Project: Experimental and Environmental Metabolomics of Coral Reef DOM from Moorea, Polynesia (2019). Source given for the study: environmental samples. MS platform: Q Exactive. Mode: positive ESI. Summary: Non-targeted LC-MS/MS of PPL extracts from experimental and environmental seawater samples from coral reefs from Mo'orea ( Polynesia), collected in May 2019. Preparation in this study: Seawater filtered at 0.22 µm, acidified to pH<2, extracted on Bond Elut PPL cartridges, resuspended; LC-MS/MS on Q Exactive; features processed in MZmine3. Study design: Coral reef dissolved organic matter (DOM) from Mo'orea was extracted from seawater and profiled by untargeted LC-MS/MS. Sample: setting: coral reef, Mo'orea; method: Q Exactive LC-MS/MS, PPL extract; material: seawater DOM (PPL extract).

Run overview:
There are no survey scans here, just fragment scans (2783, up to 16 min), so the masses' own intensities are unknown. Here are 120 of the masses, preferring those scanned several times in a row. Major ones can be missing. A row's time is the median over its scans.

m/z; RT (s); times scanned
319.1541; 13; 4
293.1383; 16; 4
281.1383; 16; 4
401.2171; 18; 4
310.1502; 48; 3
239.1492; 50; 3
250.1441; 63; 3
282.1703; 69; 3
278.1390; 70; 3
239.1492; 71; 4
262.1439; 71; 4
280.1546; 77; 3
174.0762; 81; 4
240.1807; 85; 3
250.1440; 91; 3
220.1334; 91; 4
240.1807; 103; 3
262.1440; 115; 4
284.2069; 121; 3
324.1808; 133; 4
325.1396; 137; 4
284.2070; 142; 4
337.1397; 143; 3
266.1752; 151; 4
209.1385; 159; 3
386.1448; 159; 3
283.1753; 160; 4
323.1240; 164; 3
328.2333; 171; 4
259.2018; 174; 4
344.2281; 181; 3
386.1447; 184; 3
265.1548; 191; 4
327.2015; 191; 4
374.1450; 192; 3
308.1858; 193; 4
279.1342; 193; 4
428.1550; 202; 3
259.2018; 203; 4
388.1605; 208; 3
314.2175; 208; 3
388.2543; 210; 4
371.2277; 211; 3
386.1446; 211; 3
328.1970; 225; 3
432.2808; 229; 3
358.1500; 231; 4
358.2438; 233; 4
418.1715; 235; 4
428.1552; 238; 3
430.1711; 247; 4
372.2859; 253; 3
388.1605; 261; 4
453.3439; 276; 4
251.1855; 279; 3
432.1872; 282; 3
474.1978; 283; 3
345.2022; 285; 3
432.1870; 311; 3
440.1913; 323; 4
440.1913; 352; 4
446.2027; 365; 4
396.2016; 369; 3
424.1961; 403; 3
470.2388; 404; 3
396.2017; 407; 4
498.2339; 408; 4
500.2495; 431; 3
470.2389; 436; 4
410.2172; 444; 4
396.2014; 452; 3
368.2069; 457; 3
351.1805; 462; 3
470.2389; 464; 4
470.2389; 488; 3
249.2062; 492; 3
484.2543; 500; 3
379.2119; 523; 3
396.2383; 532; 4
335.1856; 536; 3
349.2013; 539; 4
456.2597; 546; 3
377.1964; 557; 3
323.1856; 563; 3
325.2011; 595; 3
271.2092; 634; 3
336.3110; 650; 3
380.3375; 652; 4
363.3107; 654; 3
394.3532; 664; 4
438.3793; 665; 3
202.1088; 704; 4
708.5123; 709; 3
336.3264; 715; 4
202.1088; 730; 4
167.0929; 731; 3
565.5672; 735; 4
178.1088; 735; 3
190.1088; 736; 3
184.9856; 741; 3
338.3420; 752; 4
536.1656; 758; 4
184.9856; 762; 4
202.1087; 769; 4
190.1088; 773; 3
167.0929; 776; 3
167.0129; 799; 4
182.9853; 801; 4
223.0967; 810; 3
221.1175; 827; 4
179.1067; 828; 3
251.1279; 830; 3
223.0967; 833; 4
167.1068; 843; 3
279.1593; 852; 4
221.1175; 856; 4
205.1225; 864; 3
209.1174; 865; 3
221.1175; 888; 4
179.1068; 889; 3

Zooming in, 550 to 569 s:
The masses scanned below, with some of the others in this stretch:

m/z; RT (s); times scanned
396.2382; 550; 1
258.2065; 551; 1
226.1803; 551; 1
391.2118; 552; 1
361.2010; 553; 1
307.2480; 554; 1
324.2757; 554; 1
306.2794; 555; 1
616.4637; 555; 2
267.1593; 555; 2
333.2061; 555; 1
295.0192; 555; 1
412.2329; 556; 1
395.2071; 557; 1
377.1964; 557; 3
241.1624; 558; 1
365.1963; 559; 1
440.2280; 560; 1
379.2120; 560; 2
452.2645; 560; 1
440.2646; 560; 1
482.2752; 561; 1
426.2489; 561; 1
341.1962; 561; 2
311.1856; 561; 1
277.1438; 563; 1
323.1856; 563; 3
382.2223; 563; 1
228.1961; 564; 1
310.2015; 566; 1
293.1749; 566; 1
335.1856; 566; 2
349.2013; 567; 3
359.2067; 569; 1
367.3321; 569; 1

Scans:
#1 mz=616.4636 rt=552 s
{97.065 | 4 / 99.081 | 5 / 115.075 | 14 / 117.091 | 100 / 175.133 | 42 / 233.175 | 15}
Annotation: Likely PPG (10), CC(O)COC(C)COC(C)COC(C)COC(C)COC(C)COC(C)COC(C)COC(C)COC(C)CO or a close isomer (C30H62O11, [M+NH4]+). Likely class: Organooxygen compounds.
Peak assignments: m/z 233.175 C12H25O4+; m/z 175.133 C9H19O3+; m/z 117.091 C6H13O2+; m/z 115.075 C6H11O2+; m/z 99.081 C6H11O+; m/z 97.065 C6H9O+
Possible structures for C30H62O11 [M+NH4]+ (probability): PPG (10), CC(O)COC(C)COC(C)COC(C)COC(C)COC(C)COC(C)COC(C)COC(C)COC(C)CO 0.22; none of these 0.78

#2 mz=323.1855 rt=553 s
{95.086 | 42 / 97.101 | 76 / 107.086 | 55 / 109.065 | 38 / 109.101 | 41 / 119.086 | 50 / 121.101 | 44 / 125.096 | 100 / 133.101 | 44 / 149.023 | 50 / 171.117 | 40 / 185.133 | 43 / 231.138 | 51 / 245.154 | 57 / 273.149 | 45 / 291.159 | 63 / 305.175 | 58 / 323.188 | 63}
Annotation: The ion is C18H27O5+.
Peak assignments: m/z 323.188 precursor; m/z 305.175 C18H25O4+ (loss of H2O); m/z 291.159 C17H23O4+ (loss of CH4O); m/z 273.149 C17H21O3+; m/z 245.154 C16H21O2+ (loss of C2H6O3); m/z 231.138 C15H19O2+ (loss of C3H8O3); m/z 185.133 C14H17+; m/z 171.117 C13H15+; m/z 149.023 C8H5O3+; m/z 133.101 C10H13+; m/z 125.096 C8H13O+; m/z 121.101 C9H13+; m/z 119.086 C9H11+; m/z 109.101 C8H13+; m/z 109.065 C7H9O+; m/z 107.086 C8H11+; m/z 97.101 C7H13+; m/z 95.086 C7H11+

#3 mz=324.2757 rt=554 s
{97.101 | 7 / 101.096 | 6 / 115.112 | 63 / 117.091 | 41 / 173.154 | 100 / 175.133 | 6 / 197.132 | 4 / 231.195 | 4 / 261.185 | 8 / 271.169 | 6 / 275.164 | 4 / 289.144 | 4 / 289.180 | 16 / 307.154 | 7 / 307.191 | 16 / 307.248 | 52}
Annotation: Fragments with one fitting formula: 117.091 C6H13O2+, 115.112 C7H15O+, 101.096 C6H13O+, 97.101 C7H13+.

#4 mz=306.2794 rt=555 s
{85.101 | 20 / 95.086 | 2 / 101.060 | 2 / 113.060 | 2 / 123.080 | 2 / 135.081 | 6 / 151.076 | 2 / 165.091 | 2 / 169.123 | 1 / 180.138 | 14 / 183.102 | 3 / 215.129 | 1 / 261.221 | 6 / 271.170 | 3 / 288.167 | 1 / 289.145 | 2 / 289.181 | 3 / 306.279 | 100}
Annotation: The ion is C20H36NO+. This scan alone may not settle the call.
Peak assignments: m/z 306.279 precursor; m/z 261.221 C18H29O+ (loss of C2H7N); m/z 180.138 C11H18NO+; m/z 135.081 C9H11O+; m/z 123.080 C8H11O+; m/z 95.086 C7H11+; m/z 85.101 C6H13+

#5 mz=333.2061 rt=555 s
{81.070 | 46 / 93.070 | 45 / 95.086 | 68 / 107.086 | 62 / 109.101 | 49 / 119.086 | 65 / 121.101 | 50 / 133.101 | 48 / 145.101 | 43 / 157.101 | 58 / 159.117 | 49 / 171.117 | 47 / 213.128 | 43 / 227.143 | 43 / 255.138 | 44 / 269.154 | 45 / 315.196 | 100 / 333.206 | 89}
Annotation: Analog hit: 7-hydroxy-10-(hydroxymethyl)-4,8,11,15-tetramethylbicyclo[11.2.0]pentadeca-4,8,14-trien-6-one | CC1=CC(=O)C(O)C(C)=CC(CO)C(C)CC2C=C(C)C2CC1 | [M+H-H2O]+ | delta +31.9898 | +O2. Ion formula C20H29O4+. The formula is firmer than the structure.
Peak assignments: m/z 333.206 precursor; m/z 315.196 C20H27O3+ (loss of H2O); m/z 269.154 C18H21O2+; m/z 255.138 C17H19O2+; m/z 227.143 C16H19O+; m/z 213.128 C15H17O+; m/z 171.117 C13H15+; m/z 159.117 C12H15+; m/z 157.101 C12H13+; m/z 145.101 C11H13+; m/z 133.101 C10H13+; m/z 121.101 C9H13+; m/z 119.086 C9H11+; m/z 109.101 C8H13+; m/z 107.086 C8H11+; m/z 95.086 C7H11+; m/z 93.070 C7H9+; m/z 81.070 C6H9+

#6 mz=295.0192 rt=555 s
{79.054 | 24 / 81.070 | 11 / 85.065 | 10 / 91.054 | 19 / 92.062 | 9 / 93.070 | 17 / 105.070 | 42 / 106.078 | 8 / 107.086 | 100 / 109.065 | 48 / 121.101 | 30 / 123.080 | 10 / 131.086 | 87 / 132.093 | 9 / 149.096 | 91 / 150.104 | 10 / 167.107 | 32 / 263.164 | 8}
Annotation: Fragments with one fitting formula: 93.070 C7H9+, 91.054 C7H7+, 85.065 C5H9O+, 81.070 C6H9+, 79.054 C6H7+. Often a marker: 91.054 (benzyl or tropylium); isomers are possible.

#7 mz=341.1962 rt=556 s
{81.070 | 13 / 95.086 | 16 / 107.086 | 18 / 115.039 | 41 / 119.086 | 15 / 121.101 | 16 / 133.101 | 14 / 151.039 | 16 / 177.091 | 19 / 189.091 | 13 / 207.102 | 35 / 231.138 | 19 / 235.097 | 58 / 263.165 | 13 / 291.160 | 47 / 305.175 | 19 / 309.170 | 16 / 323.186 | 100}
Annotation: The ion is C18H29O6+.
Peak assignments: m/z 323.186 C18H27O5+ (loss of H2O); m/z 309.170 C17H25O5+ (loss of CH4O); m/z 305.175 C18H25O4+ (loss of 2 H2O); m/z 291.160 C17H23O4+; m/z 263.165 C16H23O3+ (loss of C2H6O3); m/z 231.138 C15H19O2+; m/z 207.102 C12H15O3+; m/z 177.091 C11H13O2+; m/z 151.039 C8H7O3+; m/z 133.101 C10H13+; m/z 121.101 C9H13+; m/z 119.086 C9H11+; m/z 115.039 C5H7O3+; m/z 107.086 C8H11+; m/z 95.086 C7H11+; m/z 81.070 C6H9+

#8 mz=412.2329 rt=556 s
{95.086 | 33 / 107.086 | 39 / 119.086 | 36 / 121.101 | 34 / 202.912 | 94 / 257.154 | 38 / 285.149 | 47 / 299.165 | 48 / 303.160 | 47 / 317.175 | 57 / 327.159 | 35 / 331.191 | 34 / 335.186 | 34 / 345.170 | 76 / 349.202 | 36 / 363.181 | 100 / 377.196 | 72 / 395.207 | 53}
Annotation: C21H34NO7+; most likely C21H30O7 as [M+NH4]+. No structure assigned.
Peak assignments: m/z 395.207 C21H31O7+ (loss of NH3); m/z 377.196 C21H29O6+ (loss of H2O + NH3); m/z 363.181 C20H27O6+; m/z 349.202 C20H29O5+ (loss of CH5NO2); m/z 345.170 C20H25O5+; m/z 335.186 C19H27O5+ (loss of C2H7NO2); m/z 331.191 C20H27O4+; m/z 327.159 C20H23O4+; m/z 317.175 C19H25O4+; m/z 303.160 C18H23O4+; m/z 299.165 C19H23O3+; m/z 285.149 C18H21O3+; m/z 121.101 C9H13+; m/z 119.086 C9H11+; m/z 107.086 C8H11+; m/z 95.086 C7H11+

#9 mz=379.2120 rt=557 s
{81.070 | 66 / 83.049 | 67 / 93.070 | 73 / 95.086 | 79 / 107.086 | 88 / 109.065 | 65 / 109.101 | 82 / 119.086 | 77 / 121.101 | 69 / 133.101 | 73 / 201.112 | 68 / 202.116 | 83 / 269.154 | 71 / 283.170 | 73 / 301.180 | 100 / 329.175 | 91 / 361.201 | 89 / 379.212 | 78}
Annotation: C21H31O6+; most likely C21H30O6 as [M+H]+. No structure assigned.
Peak assignments: m/z 379.212 precursor; m/z 361.201 C21H29O5+ (loss of H2O); m/z 329.175 C20H25O4+; m/z 301.180 C19H25O3+ (loss of C2H6O3); m/z 283.170 C19H23O2+; m/z 269.154 C18H21O2+; m/z 201.112 C10H17O4+; m/z 133.101 C10H13+; m/z 121.101 C9H13+; m/z 119.086 C9H11+; m/z 109.101 C8H13+; m/z 109.065 C7H9O+; m/z 107.086 C8H11+; m/z 95.086 C7H11+; m/z 93.070 C7H9+; m/z 83.049 C5H7O+; m/z 81.070 C6H9+

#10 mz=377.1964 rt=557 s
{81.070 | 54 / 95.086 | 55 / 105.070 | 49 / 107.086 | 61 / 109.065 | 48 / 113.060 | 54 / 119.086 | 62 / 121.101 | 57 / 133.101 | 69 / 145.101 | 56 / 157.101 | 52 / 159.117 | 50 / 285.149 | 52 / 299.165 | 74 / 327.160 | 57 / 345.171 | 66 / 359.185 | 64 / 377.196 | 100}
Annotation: The ion is C21H29O6+.
Peak assignments: m/z 377.196 precursor; m/z 359.185 C21H27O5+ (loss of H2O); m/z 345.171 C20H25O5+ (loss of CH4O); m/z 327.160 C20H23O4+; m/z 299.165 C19H23O3+ (loss of C2H6O3); m/z 285.149 C18H21O3+ (loss of C3H8O3); m/z 159.117 C12H15+; m/z 157.101 C12H13+; m/z 145.101 C11H13+; m/z 133.101 C10H13+; m/z 121.101 C9H13+; m/z 119.086 C9H11+; m/z 113.060 C6H9O2+; m/z 109.065 C7H9O+; m/z 107.086 C8H11+; m/z 105.070 C8H9+; m/z 95.086 C7H11+; m/z 81.070 C6H9+

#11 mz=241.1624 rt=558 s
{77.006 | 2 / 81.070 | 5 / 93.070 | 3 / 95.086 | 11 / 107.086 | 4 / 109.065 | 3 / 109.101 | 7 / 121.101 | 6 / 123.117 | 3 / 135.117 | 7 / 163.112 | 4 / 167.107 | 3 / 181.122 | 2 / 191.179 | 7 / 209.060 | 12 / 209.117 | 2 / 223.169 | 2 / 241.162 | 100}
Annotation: C14H25OS+; most likely C14H24OS as [M+H]+. No structure assigned. This scan alone may not settle the call.
Peak assignments: m/z 241.162 precursor; m/z 191.179 C14H23+ (loss of H2OS); m/z 163.112 C11H15O+; m/z 135.117 C10H15+; m/z 123.117 C9H15+; m/z 121.101 C9H13+; m/z 109.101 C8H13+; m/z 109.065 C7H9O+; m/z 107.086 C8H11+; m/z 95.086 C7H11+; m/z 93.070 C7H9+; m/z 81.070 C6H9+; m/z 77.006 C2H5OS+

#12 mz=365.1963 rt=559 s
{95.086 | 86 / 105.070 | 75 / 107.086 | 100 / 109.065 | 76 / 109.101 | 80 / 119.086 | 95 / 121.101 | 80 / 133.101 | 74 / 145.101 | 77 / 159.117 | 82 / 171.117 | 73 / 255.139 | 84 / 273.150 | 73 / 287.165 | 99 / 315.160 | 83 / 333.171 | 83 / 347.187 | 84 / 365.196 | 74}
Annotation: The ion is C20H29O6+.
Peak assignments: m/z 365.196 precursor; m/z 347.187 C20H27O5+ (loss of H2O); m/z 333.171 C19H25O5+ (loss of CH4O); m/z 315.160 C19H23O4+; m/z 287.165 C18H23O3+ (loss of C2H6O3); m/z 255.139 C17H19O2+; m/z 171.117 C13H15+; m/z 159.117 C12H15+; m/z 145.101 C11H13+; m/z 133.101 C10H13+; m/z 121.101 C9H13+; m/z 119.086 C9H11+; m/z 109.101 C8H13+; m/z 109.065 C7H9O+; m/z 107.086 C8H11+; m/z 105.070 C8H9+; m/z 95.086 C7H11+

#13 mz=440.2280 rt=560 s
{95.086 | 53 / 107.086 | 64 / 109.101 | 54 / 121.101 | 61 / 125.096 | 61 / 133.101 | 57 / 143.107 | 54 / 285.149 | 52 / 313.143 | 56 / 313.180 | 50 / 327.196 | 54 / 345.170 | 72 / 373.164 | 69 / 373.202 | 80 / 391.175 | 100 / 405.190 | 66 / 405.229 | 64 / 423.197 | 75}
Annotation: C22H34NO8+; most likely C22H30O8 as [M+NH4]+. No structure assigned.
Peak assignments: m/z 391.175 C21H27O7+; m/z 373.164 C21H25O6+; m/z 345.170 C20H25O5+; m/z 327.196 C21H27O3+; m/z 313.180 C20H25O3+; m/z 313.143 C19H21O4+; m/z 143.107 C8H15O2+; m/z 133.101 C10H13+; m/z 125.096 C8H13O+; m/z 121.101 C9H13+; m/z 109.101 C8H13+; m/z 107.086 C8H11+; m/z 95.086 C7H11+

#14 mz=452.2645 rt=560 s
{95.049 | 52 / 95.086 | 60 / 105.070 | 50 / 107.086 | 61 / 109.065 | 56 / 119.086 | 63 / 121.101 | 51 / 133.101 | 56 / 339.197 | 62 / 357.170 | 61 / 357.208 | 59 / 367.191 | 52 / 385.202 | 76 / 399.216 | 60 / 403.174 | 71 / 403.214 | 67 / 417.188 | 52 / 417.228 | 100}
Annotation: C24H38NO7+; most likely C24H34O7 as [M+NH4]+. No structure assigned.
Peak assignments: m/z 417.228 C24H33O6+ (loss of H2O + NH3); m/z 399.216 C24H31O5+ (loss of 2 H2O + NH3); m/z 385.202 C23H29O5+; m/z 367.191 C23H27O4+; m/z 357.208 C22H29O4+; m/z 357.170 C21H25O5+; m/z 339.197 C22H27O3+; m/z 133.101 C10H13+; m/z 121.101 C9H13+; m/z 119.086 C9H11+; m/z 109.065 C7H9O+; m/z 107.086 C8H11+; m/z 105.070 C8H9+; m/z 95.086 C7H11+; m/z 95.049 C6H7O+

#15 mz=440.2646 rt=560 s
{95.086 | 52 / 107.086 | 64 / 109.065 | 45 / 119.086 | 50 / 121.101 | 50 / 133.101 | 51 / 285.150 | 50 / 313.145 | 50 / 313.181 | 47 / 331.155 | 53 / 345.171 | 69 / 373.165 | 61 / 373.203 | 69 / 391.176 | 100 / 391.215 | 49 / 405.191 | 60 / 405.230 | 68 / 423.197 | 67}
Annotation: The ion is C23H38NO7+.
Peak assignments: m/z 345.171 C20H25O5+; m/z 313.181 C20H25O3+; m/z 133.101 C10H13+; m/z 121.101 C9H13+; m/z 119.086 C9H11+; m/z 109.065 C7H9O+; m/z 107.086 C8H11+; m/z 95.086 C7H11+

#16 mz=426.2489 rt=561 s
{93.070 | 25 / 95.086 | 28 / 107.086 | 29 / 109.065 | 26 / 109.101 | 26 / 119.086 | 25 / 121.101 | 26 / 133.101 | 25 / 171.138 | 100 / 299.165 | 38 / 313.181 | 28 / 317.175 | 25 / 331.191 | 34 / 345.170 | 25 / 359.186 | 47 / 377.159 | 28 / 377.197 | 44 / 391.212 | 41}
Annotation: C22H36NO7+; most likely C22H32O7 as [M+NH4]+. No structure assigned.
Peak assignments: m/z 391.212 C22H31O6+ (loss of H2O + NH3); m/z 377.197 C21H29O6+; m/z 359.186 C21H27O5+; m/z 345.170 C20H25O5+; m/z 331.191 C20H27O4+; m/z 317.175 C19H25O4+; m/z 313.181 C20H25O3+; m/z 299.165 C19H23O3+; m/z 171.138 C10H19O2+; m/z 133.101 C10H13+; m/z 121.101 C9H13+; m/z 119.086 C9H11+; m/z 109.101 C8H13+; m/z 109.065 C7H9O+; m/z 107.086 C8H11+; m/z 95.086 C7H11+; m/z 93.070 C7H9+

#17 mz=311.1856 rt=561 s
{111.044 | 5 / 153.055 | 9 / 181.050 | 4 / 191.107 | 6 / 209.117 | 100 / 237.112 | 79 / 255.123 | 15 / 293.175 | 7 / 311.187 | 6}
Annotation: C17H27O5+; most likely C17H26O5 as [M+H]+. No structure assigned.
Peak assignments: m/z 311.187 precursor; m/z 293.175 C17H25O4+ (loss of H2O); m/z 255.123 C13H19O5+ (loss of C4H8); m/z 237.112 C13H17O4+ (loss of C4H10O); m/z 209.117 C12H17O3+; m/z 191.107 C12H15O2+; m/z 181.050 C9H9O4+; m/z 153.055 C8H9O3+; m/z 111.044 C6H7O2+

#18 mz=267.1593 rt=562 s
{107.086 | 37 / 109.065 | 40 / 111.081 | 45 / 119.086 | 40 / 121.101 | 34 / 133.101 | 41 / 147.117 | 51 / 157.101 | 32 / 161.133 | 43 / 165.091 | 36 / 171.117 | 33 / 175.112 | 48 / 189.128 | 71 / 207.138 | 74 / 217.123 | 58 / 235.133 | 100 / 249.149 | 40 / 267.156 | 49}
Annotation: The ion is C15H23O4+.
Peak assignments: m/z 249.149 C15H21O3+ (loss of H2O); m/z 235.133 C14H19O3+ (loss of CH4O); m/z 217.123 C14H17O2+; m/z 207.138 C13H19O2+ (loss of C2H4O2); m/z 189.128 C13H17O+ (loss of C2H6O3); m/z 175.112 C12H15O+ (loss of C3H8O3); m/z 171.117 C13H15+; m/z 165.091 C10H13O2+; m/z 161.133 C12H17+; m/z 157.101 C12H13+; m/z 147.117 C11H15+; m/z 133.101 C10H13+; m/z 121.101 C9H13+; m/z 119.086 C9H11+; m/z 111.081 C7H11O+; m/z 109.065 C7H9O+; m/z 107.086 C8H11+

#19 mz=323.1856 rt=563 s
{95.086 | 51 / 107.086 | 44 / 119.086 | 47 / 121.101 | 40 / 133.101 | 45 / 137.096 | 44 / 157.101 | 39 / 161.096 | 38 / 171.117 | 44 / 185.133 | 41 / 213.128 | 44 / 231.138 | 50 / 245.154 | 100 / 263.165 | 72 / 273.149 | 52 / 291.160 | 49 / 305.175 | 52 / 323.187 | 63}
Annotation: C18H27O5+; most likely C18H26O5 as [M+H]+. No structure assigned.
Peak assignments: m/z 323.187 precursor; m/z 305.175 C18H25O4+ (loss of H2O); m/z 291.160 C17H23O4+ (loss of CH4O); m/z 273.149 C17H21O3+; m/z 263.165 C16H23O3+ (loss of C2H4O2); m/z 245.154 C16H21O2+ (loss of C2H6O3); m/z 231.138 C15H19O2+ (loss of C3H8O3); m/z 213.128 C15H17O+; m/z 185.133 C14H17+; m/z 171.117 C13H15+; m/z 161.096 C11H13O+; m/z 157.101 C12H13+; m/z 137.096 C9H13O+; m/z 133.101 C10H13+; m/z 121.101 C9H13+; m/z 119.086 C9H11+; m/z 107.086 C8H11+; m/z 95.086 C7H11+

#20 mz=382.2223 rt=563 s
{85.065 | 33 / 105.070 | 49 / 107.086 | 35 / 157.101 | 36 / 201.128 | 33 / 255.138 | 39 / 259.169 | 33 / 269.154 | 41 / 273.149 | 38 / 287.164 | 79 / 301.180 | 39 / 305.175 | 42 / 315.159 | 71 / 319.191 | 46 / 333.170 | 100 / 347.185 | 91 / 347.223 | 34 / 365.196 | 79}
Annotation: C20H32NO6+; most likely C20H28O6 as [M+NH4]+. No structure assigned.
Peak assignments: m/z 365.196 C20H29O6+ (loss of NH3); m/z 347.185 C20H27O5+ (loss of H2O + NH3); m/z 333.170 C19H25O5+; m/z 319.191 C19H27O4+ (loss of CH5NO2); m/z 315.159 C19H23O4+; m/z 305.175 C18H25O4+ (loss of C2H7NO2); m/z 301.180 C19H25O3+; m/z 287.164 C18H23O3+; m/z 273.149 C17H21O3+; m/z 269.154 C18H21O2+; m/z 259.169 C17H23O2+; m/z 255.138 C17H19O2+; m/z 201.128 C14H17O+; m/z 157.101 C12H13+; m/z 107.086 C8H11+; m/z 105.070 C8H9+; m/z 85.065 C5H9O+

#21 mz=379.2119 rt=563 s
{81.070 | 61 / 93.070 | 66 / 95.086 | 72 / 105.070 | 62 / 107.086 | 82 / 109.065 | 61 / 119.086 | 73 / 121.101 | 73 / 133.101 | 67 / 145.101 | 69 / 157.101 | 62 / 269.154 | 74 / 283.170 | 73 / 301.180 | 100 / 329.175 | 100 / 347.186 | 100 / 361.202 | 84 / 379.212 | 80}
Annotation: The ion is C21H31O6+.
Peak assignments: m/z 379.212 precursor; m/z 361.202 C21H29O5+ (loss of H2O); m/z 347.186 C20H27O5+ (loss of CH4O); m/z 329.175 C20H25O4+; m/z 301.180 C19H25O3+ (loss of C2H6O3); m/z 283.170 C19H23O2+; m/z 269.154 C18H21O2+; m/z 157.101 C12H13+; m/z 145.101 C11H13+; m/z 133.101 C10H13+; m/z 121.101 C9H13+; m/z 119.086 C9H11+; m/z 109.065 C7H9O+; m/z 107.086 C8H11+; m/z 105.070 C8H9+; m/z 95.086 C7H11+; m/z 93.070 C7H9+; m/z 81.070 C6H9+

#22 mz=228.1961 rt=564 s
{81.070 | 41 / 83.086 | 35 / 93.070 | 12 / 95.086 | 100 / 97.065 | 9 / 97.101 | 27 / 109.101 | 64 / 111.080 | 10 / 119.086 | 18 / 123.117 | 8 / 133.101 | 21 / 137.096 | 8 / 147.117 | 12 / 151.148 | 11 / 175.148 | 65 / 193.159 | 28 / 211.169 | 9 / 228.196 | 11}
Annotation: The ion is C13H26NO2+. Likely class: Fatty Acyls.
Peak assignments: m/z 228.196 precursor; m/z 211.169 C13H23O2+ (loss of NH3); m/z 193.159 C13H21O+ (loss of H2O + NH3); m/z 175.148 C13H19+ (loss of 2 H2O + NH3); m/z 151.148 C11H19+ (loss of C2H7NO2); m/z 147.117 C11H15+; m/z 133.101 C10H13+; m/z 123.117 C9H15+; m/z 119.086 C9H11+; m/z 111.080 C7H11O+; m/z 109.101 C8H13+; m/z 97.101 C7H13+; m/z 97.065 C6H9O+; m/z 95.086 C7H11+; m/z 93.070 C7H9+; m/z 83.086 C6H11+; m/z 81.070 C6H9+

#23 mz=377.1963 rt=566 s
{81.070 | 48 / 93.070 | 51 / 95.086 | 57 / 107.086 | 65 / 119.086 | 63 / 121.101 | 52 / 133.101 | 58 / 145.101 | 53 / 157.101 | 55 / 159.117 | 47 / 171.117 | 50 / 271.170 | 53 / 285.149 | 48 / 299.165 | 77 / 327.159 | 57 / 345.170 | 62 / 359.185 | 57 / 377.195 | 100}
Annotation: The ion is C21H29O6+. Likely class: Prenol lipids.
Peak assignments: m/z 377.195 precursor; m/z 359.185 C21H27O5+ (loss of H2O); m/z 345.170 C20H25O5+ (loss of CH4O); m/z 327.159 C20H23O4+; m/z 299.165 C19H23O3+ (loss of C2H6O3); m/z 285.149 C18H21O3+ (loss of C3H8O3); m/z 271.170 C18H23O2+; m/z 171.117 C13H15+; m/z 159.117 C12H15+; m/z 157.101 C12H13+; m/z 145.101 C11H13+; m/z 133.101 C10H13+; m/z 121.101 C9H13+; m/z 119.086 C9H11+; m/z 107.086 C8H11+; m/z 95.086 C7H11+; m/z 93.070 C7H9+; m/z 81.070 C6H9+

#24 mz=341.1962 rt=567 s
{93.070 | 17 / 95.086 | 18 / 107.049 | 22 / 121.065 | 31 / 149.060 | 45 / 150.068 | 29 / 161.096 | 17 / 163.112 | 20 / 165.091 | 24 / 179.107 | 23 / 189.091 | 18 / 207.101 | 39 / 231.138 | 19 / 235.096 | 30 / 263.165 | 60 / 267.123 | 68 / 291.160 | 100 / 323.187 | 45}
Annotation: The ion is C18H29O6+.
Peak assignments: m/z 323.187 C18H27O5+ (loss of H2O); m/z 291.160 C17H23O4+; m/z 267.123 C14H19O5+ (loss of C4H10O); m/z 263.165 C16H23O3+ (loss of C2H6O3); m/z 231.138 C15H19O2+; m/z 207.101 C12H15O3+; m/z 179.107 C11H15O2+; m/z 165.091 C10H13O2+; m/z 163.112 C11H15O+; m/z 161.096 C11H13O+; m/z 150.068 C9H10O2+•; m/z 149.060 C9H9O2+; m/z 121.065 C8H9O+; m/z 107.049 C7H7O+; m/z 95.086 C7H11+; m/z 93.070 C7H9+

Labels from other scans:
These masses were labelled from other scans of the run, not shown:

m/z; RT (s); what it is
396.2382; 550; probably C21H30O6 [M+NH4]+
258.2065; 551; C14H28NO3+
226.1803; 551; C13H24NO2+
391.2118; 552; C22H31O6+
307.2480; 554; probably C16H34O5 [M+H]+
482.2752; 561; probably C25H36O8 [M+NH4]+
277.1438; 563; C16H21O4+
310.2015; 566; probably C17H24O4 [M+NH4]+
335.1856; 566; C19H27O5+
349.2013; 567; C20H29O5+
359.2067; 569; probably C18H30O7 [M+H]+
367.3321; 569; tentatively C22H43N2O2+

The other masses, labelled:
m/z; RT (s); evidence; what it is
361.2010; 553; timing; probably [M+H-H2O]+ of the molecule that gives 396.2382 (C21H30O6)
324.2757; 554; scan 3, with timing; probably [M+NH4]+ of the molecule that gives 307.2480 (C16H34O5)
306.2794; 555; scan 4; probably C20H36NO+
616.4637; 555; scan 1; likely PPG (10) or an isomer, C30H62O11 [M+NH4]+, usually a lab contaminant
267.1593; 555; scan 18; C15H23O4+
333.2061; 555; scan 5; C20H29O4+
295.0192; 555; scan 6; unassigned
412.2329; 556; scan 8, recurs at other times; probably C21H30O7 [M+NH4]+ (perhaps background, or a peak's tail)
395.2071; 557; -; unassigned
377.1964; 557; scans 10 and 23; C21H29O6+
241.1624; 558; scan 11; probably C14H24OS [M+H]+
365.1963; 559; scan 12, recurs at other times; C20H29O6+ (perhaps background, or a peak's tail)
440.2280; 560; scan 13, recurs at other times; probably C22H30O8 [M+NH4]+ (perhaps background, or a peak's tail)
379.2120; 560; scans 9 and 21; probably C21H30O6 [M+H]+
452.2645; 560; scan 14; probably C24H34O7 [M+NH4]+
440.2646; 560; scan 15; C23H38NO7+
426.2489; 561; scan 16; probably C22H32O7 [M+NH4]+
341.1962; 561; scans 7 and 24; C18H29O6+
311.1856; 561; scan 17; probably C17H26O5 [M+H]+
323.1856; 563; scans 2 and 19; probably C18H26O5 [M+H]+
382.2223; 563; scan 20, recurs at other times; probably C20H28O6 [M+NH4]+ (perhaps background, or a peak's tail)
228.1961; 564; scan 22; C13H26NO2+
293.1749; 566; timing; probably [M+H]+ of the molecule that gives 310.2015 (C17H24O4)

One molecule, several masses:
- At 550 s, 2 masses probably come from one molecule, C21H30O6: 396.2382 [M+NH4]+ and 361.2010 [M+H-H2O]+.
- At 554 s, 2 masses probably come from one molecule, C16H34O5: 307.2480 [M+H]+ and 324.2757 [M+NH4]+.
- At 566 s, 2 masses probably come from one molecule, C17H24O4: 310.2015 [M+NH4]+ and 293.1749 [M+H]+.